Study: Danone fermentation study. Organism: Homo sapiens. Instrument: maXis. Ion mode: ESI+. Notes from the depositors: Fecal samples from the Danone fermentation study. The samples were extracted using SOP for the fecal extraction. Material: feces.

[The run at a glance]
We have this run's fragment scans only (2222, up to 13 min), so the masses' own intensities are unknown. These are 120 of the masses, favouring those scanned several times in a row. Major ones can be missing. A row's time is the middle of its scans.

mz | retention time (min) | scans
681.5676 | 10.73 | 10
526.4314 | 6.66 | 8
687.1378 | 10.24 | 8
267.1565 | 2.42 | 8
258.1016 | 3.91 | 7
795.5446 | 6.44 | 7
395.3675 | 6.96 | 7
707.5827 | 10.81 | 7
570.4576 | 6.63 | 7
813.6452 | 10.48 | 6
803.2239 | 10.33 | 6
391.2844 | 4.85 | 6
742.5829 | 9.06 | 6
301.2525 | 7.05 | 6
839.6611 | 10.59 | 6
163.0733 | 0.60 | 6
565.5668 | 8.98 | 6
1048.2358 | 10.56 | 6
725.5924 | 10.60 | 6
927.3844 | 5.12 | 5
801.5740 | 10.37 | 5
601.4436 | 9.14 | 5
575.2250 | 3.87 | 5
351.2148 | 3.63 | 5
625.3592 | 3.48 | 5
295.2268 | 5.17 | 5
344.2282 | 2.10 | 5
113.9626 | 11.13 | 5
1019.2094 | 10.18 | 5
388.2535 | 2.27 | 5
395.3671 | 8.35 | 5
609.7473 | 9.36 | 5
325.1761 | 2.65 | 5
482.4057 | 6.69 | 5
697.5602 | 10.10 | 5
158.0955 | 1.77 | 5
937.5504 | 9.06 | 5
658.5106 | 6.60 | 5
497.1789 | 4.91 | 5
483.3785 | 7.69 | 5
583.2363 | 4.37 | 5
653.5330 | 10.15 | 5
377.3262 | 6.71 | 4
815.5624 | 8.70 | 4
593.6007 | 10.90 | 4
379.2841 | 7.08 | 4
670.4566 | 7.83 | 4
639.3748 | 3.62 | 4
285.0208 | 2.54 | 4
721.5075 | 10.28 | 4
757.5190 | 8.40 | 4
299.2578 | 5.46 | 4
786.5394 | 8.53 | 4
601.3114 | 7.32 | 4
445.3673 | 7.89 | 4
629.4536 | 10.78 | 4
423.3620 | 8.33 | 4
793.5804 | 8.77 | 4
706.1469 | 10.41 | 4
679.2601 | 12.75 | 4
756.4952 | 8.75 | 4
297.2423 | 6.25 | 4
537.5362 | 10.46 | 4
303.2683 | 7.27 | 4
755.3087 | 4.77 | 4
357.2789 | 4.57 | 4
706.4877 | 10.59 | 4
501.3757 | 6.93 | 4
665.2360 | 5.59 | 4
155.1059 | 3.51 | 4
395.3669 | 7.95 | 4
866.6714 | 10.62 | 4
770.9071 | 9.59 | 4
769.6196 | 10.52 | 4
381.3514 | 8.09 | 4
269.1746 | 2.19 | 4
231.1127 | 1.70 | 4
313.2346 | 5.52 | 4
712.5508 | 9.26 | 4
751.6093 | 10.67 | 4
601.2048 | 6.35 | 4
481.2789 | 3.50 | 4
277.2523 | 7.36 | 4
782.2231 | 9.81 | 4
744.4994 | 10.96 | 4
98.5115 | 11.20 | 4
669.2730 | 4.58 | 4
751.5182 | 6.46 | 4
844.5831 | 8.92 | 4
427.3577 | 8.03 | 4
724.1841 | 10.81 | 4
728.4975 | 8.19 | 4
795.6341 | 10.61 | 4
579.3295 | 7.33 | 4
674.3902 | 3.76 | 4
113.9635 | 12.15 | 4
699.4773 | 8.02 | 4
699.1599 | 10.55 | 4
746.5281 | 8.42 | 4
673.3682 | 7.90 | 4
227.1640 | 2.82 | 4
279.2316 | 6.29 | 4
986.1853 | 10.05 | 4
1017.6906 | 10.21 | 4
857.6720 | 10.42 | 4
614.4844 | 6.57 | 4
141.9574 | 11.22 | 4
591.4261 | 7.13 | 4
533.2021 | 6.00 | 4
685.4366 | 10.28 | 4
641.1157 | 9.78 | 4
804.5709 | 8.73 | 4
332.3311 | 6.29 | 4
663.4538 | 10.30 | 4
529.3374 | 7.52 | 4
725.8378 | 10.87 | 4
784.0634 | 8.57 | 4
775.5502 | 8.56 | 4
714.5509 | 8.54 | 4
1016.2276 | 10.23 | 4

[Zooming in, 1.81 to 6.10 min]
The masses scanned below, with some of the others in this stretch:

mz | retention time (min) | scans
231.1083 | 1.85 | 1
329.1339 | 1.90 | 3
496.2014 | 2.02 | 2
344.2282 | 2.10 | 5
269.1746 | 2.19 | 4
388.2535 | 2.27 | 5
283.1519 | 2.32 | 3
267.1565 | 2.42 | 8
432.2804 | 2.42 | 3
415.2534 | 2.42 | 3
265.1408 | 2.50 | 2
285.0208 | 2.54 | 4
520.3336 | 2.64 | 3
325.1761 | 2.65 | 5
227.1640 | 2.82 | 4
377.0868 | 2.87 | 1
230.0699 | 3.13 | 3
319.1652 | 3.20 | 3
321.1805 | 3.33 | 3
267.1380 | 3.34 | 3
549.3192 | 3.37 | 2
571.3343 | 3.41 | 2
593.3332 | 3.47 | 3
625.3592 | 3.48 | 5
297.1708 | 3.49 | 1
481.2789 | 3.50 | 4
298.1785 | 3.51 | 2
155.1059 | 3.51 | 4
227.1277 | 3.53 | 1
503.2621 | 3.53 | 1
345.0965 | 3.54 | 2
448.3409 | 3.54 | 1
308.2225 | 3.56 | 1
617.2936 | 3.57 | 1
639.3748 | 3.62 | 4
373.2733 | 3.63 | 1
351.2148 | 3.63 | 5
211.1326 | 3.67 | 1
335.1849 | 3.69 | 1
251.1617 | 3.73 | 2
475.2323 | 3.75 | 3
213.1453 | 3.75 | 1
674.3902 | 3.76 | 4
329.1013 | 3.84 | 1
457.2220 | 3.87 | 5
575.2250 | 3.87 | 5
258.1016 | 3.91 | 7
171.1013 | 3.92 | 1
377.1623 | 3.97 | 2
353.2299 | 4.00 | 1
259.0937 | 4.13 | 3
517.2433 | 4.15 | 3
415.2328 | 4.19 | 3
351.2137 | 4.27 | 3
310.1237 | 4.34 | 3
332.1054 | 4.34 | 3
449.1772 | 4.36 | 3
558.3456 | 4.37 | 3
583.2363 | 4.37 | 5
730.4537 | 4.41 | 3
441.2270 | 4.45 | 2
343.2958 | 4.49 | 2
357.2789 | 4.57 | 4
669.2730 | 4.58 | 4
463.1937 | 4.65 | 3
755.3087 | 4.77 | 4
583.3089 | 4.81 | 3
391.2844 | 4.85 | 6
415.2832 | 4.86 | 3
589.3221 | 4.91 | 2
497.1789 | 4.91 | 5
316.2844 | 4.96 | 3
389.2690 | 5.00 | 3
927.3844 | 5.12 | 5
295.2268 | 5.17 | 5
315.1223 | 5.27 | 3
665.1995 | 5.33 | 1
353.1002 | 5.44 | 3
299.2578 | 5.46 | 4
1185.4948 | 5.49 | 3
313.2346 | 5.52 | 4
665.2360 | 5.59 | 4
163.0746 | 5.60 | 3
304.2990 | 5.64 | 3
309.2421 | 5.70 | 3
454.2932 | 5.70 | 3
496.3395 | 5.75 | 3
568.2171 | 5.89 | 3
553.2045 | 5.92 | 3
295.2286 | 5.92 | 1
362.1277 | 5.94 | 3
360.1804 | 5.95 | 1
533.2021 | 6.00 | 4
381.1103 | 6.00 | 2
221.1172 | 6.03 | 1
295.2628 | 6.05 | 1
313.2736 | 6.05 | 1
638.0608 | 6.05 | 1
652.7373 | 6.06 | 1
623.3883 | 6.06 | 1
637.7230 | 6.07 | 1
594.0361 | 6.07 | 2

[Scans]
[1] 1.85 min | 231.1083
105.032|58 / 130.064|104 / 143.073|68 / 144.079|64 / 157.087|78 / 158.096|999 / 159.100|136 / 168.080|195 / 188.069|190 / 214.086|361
Small ions: 158.096 C11H12N+.

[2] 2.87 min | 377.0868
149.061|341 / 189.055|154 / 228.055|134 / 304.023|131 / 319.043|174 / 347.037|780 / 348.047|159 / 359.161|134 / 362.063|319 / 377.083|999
Best ion formula, uncertain: C18H17O9+.

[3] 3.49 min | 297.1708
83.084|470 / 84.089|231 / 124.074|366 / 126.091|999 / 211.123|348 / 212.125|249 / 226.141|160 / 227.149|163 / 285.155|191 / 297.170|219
Small ions: 126.091 C7H12NO+.

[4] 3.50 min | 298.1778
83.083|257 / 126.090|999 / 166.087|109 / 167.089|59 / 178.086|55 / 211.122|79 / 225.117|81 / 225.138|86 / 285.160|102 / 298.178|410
Best ion formula, uncertain: C17H25NNaO2+. This scan alone may not settle the call.
Possible structures for C17H25NO2 [M+Na]+ (probability):
  13% Menthyl anthranilate, CC1CCC(C(C)C)C(OC(=O)c2ccccc2N)C1
  87% none of these
Fragment ions:
  126.090: C7H12NO+
  178.086: C10H12NO2+
  298.178: precursor

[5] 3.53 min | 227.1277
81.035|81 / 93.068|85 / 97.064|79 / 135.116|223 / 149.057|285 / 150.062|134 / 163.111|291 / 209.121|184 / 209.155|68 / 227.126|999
Ion formula C12H19O4+; adduct and structure open.

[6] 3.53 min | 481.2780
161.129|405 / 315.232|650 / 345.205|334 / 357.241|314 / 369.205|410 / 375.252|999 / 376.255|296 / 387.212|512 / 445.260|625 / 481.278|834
Best ion formula, uncertain: C26H41O8+. This scan alone may not settle the call.

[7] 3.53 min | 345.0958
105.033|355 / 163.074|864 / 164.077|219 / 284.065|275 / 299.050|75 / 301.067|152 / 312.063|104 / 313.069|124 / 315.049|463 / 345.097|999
Neutral losses: CH4O to 313.069. Ranked ion formulas (unconfirmed): C18H17O7+, score 0.86. The first would be C18H16O7 as [M+H]+. Assuming C18H17O7+: assigned ions: 315.049 C16H11O7+, 313.069 C17H13O6+, 163.074 C10H11O2+, 105.033 C7H5O+.

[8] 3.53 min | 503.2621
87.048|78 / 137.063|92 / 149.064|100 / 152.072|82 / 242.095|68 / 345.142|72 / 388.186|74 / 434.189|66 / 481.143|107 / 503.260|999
Best ion formula, uncertain: C26H40NaO8+. This scan alone may not settle the call.

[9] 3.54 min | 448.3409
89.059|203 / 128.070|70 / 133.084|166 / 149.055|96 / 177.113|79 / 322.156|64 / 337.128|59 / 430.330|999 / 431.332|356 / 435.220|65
Best ion formula, uncertain: C27H46NO4+. Class: Steroids and steroid derivatives.
Fragment ions:
  128.070: C6H10NO2+
  430.330: C27H44NO3+

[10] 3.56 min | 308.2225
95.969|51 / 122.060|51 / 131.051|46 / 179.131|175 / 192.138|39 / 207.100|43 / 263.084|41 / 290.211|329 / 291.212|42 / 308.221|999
Best ion formula, uncertain: C18H30NO3+.

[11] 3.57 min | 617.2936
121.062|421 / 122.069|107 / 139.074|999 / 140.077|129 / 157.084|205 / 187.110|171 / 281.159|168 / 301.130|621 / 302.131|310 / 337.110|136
Best ion formula, uncertain: C33H45O11+. This scan alone may not settle the call.

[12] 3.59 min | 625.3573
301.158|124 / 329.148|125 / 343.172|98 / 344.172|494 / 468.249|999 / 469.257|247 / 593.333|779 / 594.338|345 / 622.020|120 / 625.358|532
C34H49N4O7+; most likely C34H48N4O7 as [M+H]+. No structure assigned. Class: Tetrapyrroles and derivatives.
Fragment ions:
  301.158: C22H21O+
  329.148: C18H21N2O4+
  344.172: C22H22N3O+
  468.249: C31H34NO3+
  469.257: C28H37O6+
  593.333: C33H45N4O6+
  625.358: precursor

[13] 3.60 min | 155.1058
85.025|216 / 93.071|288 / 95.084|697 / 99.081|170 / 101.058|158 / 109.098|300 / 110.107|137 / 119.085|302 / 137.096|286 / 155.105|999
Best ion formula, uncertain: C9H15O2+. This scan alone may not settle the call.

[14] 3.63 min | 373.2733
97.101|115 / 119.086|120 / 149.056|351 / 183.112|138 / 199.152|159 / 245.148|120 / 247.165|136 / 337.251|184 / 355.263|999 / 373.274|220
Ion formula C24H37O3+; adduct and structure open.

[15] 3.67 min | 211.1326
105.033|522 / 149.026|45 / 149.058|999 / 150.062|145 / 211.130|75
C12H19O3+; most likely C12H18O3 as [M+H]+. No structure assigned. This scan alone may not settle the call.
Fragment ions:
  105.033: C7H5O+
  149.058: C9H9O2+
  211.130: precursor

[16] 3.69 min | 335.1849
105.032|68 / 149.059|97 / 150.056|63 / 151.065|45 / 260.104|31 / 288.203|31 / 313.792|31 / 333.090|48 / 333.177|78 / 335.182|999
Unknown.

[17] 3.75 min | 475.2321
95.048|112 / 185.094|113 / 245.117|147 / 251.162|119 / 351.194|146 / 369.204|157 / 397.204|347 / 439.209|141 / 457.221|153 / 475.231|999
Ion formula C26H35O8+; adduct and structure open.
Fragment ions:
  95.048: C6H7O+
  185.094: C13H13O+
  251.162: C15H23O3+
  351.194: C23H27O3+
  369.204: C23H29O4+
  439.209: C26H31O6+
  457.221: C26H33O7+
  475.231: precursor

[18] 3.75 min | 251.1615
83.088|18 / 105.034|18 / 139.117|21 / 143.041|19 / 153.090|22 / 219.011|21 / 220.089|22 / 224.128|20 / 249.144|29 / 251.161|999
Best ion formula, uncertain: C13H24NaO3+.

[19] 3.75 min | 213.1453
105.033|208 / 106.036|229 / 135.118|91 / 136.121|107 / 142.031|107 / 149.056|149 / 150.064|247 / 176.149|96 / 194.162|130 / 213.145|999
No confident match or formula.

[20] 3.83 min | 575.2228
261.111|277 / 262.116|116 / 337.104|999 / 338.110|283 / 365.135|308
Best ion formula, uncertain: C31H36NaO9+.
Fragment ions:
  261.111: C15H17O4+

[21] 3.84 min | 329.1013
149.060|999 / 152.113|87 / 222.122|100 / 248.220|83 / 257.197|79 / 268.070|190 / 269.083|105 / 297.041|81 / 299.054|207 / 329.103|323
Best ion formula, uncertain: C18H17O6+.
Fragment ions:
  149.060: C9H9O2+
  299.054: C16H11O6+
  329.103: precursor

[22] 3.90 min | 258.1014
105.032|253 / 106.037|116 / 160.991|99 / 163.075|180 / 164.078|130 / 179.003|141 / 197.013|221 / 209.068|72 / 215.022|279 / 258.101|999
Likely calcium adduct ion: CaC10H20NO4+.

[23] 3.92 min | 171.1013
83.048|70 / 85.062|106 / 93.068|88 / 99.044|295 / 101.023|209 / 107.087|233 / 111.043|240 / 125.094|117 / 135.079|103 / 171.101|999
Ion formula C9H15O3+; adduct and structure open. This scan alone may not settle the call.

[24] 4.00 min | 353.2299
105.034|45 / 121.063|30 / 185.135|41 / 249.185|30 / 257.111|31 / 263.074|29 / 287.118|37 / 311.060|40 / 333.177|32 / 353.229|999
Best ion formula, uncertain: C20H33O5+. This scan alone may not settle the call.

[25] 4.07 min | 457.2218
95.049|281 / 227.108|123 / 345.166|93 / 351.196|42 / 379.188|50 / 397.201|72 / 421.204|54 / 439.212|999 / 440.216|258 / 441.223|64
C26H33O7+; most likely C26H32O7 as [M+H]+. No structure assigned.

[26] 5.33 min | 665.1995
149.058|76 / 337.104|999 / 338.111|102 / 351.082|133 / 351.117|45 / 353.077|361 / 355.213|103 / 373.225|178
Best ion formula, uncertain: C36H34NaO11+. This ion alone may not settle the call.
Fragment ions:
  337.104: C20H17O5+
  351.082: C18H16NaO6+
  351.117: C19H20NaO5+

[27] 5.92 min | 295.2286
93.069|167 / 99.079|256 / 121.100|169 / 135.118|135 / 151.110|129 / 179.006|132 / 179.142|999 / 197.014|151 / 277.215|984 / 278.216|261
Small ions: 93.069 C7H9+.

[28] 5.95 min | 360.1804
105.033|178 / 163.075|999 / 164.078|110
[M+NH4]+ of C20H22O5; best candidate, uncertain: Di(propylene glycol) dibenzoate, CC(COCC(C)OC(=O)c1ccccc1)OC(=O)c1ccccc1. Class: Benzene and substituted derivatives.
Possible structures for C20H22O5 [M+NH4]+ (probability):
  51% Di(propylene glycol) dibenzoate, CC(COCC(C)OC(=O)c1ccccc1)OC(=O)c1ccccc1
  14% 2-(2-benzoyloxypropoxy)propyl benzoate, CC(COC(=O)c1ccccc1)OCC(C)OC(=O)c1ccccc1
  6% 2-(1-benzoyloxypropan-2-yloxy)propyl benzoate, CC(COC(=O)c1ccccc1)OC(C)COC(=O)c1ccccc1
  4% 3-(3-benzoyloxypropoxy)propyl benzoate, O=C(OCCCOCCCOC(=O)c1ccccc1)c1ccccc1
  25% none of these
Fragment ions:
  105.033: C7H5O+
  163.075: C10H11O2+

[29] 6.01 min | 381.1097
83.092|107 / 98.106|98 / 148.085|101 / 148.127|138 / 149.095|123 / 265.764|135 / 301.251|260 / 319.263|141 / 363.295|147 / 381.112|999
Appears at about the same time as scan 28, and the two masses fit one molecule, C20H22O5, as [M+NH4]+ there and [M+K]+ here. Going by this scan only: Small ions: 148.085 C8H10N3+.

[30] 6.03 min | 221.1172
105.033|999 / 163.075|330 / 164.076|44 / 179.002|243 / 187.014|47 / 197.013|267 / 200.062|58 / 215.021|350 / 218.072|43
C13H17O3+; most likely C13H16O3 as [M+H]+. No structure assigned. Class: Benzene and substituted derivatives.
Fragment ions:
  105.033: C7H5O+
  163.075: C10H11O2+

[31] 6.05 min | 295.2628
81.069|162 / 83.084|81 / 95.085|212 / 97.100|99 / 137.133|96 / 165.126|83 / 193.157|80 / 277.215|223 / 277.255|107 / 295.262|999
Ion formula C19H35O2+; adduct and structure open.

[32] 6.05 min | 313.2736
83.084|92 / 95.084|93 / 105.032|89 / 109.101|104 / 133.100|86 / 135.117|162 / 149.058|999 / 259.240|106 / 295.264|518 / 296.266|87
Ion formula C19H37O3+; adduct and structure open.

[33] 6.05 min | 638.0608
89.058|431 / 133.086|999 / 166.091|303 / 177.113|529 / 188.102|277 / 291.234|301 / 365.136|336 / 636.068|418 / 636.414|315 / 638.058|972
Small ions: 133.086 C6H13O3+. Often a marker: 133.086 (polyethylene glycol unit); isomers are possible.

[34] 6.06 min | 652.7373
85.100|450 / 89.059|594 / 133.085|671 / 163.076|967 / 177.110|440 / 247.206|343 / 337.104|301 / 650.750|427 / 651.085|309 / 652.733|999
Small ions: 89.059 C4H9O2+. Often a marker: 89.059 (polyethylene glycol unit); isomers are possible.

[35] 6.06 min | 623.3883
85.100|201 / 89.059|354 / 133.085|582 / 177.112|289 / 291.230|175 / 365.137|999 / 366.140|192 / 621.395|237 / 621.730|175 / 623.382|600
Small ions: 133.085 C6H13O3+, 89.059 C4H9O2+, 85.100 C6H13+. Often a marker: 133.085 (polyethylene glycol unit), 89.059 (polyethylene glycol unit); isomers are possible.

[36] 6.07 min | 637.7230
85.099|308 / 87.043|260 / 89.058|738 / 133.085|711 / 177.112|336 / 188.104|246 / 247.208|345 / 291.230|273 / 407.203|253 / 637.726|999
Small ions: 133.085 C6H13O3+, 87.043 C4H7O2+. Often a marker: 133.085 (polyethylene glycol unit); isomers are possible.

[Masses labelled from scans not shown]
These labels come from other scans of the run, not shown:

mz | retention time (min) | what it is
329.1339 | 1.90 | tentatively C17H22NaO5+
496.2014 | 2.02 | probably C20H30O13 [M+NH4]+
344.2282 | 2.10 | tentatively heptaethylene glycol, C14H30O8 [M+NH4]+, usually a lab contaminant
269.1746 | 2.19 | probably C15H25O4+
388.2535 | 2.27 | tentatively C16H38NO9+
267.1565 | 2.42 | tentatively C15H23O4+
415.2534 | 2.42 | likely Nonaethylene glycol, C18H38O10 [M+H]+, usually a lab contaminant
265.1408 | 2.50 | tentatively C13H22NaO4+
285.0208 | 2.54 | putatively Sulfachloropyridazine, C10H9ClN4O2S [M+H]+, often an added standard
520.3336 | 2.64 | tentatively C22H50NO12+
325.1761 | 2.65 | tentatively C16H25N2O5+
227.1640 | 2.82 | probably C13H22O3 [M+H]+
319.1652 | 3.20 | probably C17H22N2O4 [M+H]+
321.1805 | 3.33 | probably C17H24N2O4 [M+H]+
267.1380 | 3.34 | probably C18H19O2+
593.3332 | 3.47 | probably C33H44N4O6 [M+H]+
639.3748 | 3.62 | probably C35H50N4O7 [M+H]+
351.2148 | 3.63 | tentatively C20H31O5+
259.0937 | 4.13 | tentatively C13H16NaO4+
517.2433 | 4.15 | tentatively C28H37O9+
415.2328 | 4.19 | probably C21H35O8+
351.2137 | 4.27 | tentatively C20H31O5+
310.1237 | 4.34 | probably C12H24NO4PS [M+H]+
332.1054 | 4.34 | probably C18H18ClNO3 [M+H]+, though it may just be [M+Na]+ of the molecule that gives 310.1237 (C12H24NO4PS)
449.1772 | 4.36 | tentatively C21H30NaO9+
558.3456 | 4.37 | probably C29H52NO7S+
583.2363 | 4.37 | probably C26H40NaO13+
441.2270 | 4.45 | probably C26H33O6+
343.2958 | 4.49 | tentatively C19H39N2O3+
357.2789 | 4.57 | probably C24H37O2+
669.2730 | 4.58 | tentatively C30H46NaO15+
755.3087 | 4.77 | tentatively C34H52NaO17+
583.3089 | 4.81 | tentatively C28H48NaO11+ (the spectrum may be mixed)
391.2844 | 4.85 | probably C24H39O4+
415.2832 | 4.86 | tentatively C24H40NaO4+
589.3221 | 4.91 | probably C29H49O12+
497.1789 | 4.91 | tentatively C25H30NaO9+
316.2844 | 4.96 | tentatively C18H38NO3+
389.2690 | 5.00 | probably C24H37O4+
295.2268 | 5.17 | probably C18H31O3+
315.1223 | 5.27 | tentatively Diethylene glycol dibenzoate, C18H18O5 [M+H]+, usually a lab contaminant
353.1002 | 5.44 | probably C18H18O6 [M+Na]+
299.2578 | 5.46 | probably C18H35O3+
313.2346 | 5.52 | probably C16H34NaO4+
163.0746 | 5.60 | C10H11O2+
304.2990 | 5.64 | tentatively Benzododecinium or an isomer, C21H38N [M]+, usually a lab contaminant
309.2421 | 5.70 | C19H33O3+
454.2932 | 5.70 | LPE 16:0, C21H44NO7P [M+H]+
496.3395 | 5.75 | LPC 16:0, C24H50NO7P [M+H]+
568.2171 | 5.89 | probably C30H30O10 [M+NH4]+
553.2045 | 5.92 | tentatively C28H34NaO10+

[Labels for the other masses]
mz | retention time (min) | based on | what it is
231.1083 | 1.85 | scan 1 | not assigned
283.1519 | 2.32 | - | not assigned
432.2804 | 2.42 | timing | probably [M+NH4]+ of the molecule that gives 415.2534 (likely Nonaethylene glycol), usually a lab contaminant
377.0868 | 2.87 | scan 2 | tentatively C18H17O9+
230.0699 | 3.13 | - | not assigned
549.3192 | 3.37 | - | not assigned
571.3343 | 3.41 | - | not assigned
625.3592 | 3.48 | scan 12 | probably C34H48N4O7 [M+H]+
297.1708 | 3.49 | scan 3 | not assigned
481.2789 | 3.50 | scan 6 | tentatively C26H41O8+
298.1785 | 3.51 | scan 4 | tentatively C17H25NNaO2+
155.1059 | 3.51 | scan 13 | tentatively C9H15O2+
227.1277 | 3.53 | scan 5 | probably C12H19O4+
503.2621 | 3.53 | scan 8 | tentatively C26H40NaO8+
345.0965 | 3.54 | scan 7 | not assigned
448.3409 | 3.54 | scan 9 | tentatively C27H46NO4+
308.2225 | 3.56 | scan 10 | tentatively C18H30NO3+
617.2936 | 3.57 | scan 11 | tentatively C33H45O11+
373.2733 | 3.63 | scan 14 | probably C24H37O3+
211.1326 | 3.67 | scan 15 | probably C12H18O3 [M+H]+
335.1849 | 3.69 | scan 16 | not assigned
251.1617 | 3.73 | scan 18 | tentatively C13H24NaO3+
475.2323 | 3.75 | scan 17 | C26H35O8+
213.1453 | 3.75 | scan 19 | not assigned
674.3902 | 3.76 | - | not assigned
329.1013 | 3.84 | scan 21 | tentatively C18H17O6+
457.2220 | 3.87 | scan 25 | probably C26H32O7 [M+H]+
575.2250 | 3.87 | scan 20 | tentatively C31H36NaO9+
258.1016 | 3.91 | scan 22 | probably a calcium adduct ion
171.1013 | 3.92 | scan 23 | probably C9H15O3+
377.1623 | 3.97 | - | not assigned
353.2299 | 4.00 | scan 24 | tentatively C20H33O5+
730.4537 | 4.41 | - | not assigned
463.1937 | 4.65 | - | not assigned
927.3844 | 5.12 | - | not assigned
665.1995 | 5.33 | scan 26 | tentatively C36H34NaO11+
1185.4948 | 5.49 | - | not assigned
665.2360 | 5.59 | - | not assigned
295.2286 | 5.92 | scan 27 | not assigned
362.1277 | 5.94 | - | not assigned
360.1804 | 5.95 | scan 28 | tentatively Di(propylene glycol) dibenzoate, C20H22O5 [M+NH4]+, usually a lab contaminant
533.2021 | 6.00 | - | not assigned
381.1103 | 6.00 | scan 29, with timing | probably [M+K]+ of the molecule that gives 360.1804 (tentatively Di(propylene glycol) dibenzoate), usually a lab contaminant
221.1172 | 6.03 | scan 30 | probably C13H16O3 [M+H]+
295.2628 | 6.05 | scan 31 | probably C19H35O2+
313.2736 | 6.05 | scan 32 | probably C19H37O3+
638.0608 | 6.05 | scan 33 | not assigned
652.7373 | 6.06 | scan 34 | not assigned
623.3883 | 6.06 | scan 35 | not assigned
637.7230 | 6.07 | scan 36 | not assigned
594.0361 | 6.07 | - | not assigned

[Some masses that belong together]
- At 2.42 min, 2 masses probably come from one molecule, likely Nonaethylene glycol (C18H38O10), usually a lab contaminant: 415.2534 [M+H]+ and 432.2804 [M+NH4]+.
- At 5.95 min, 2 masses probably come from one molecule, tentatively Di(propylene glycol) dibenzoate (C20H22O5), usually a lab contaminant: 360.1804 [M+NH4]+ and 381.1103 [M+K]+.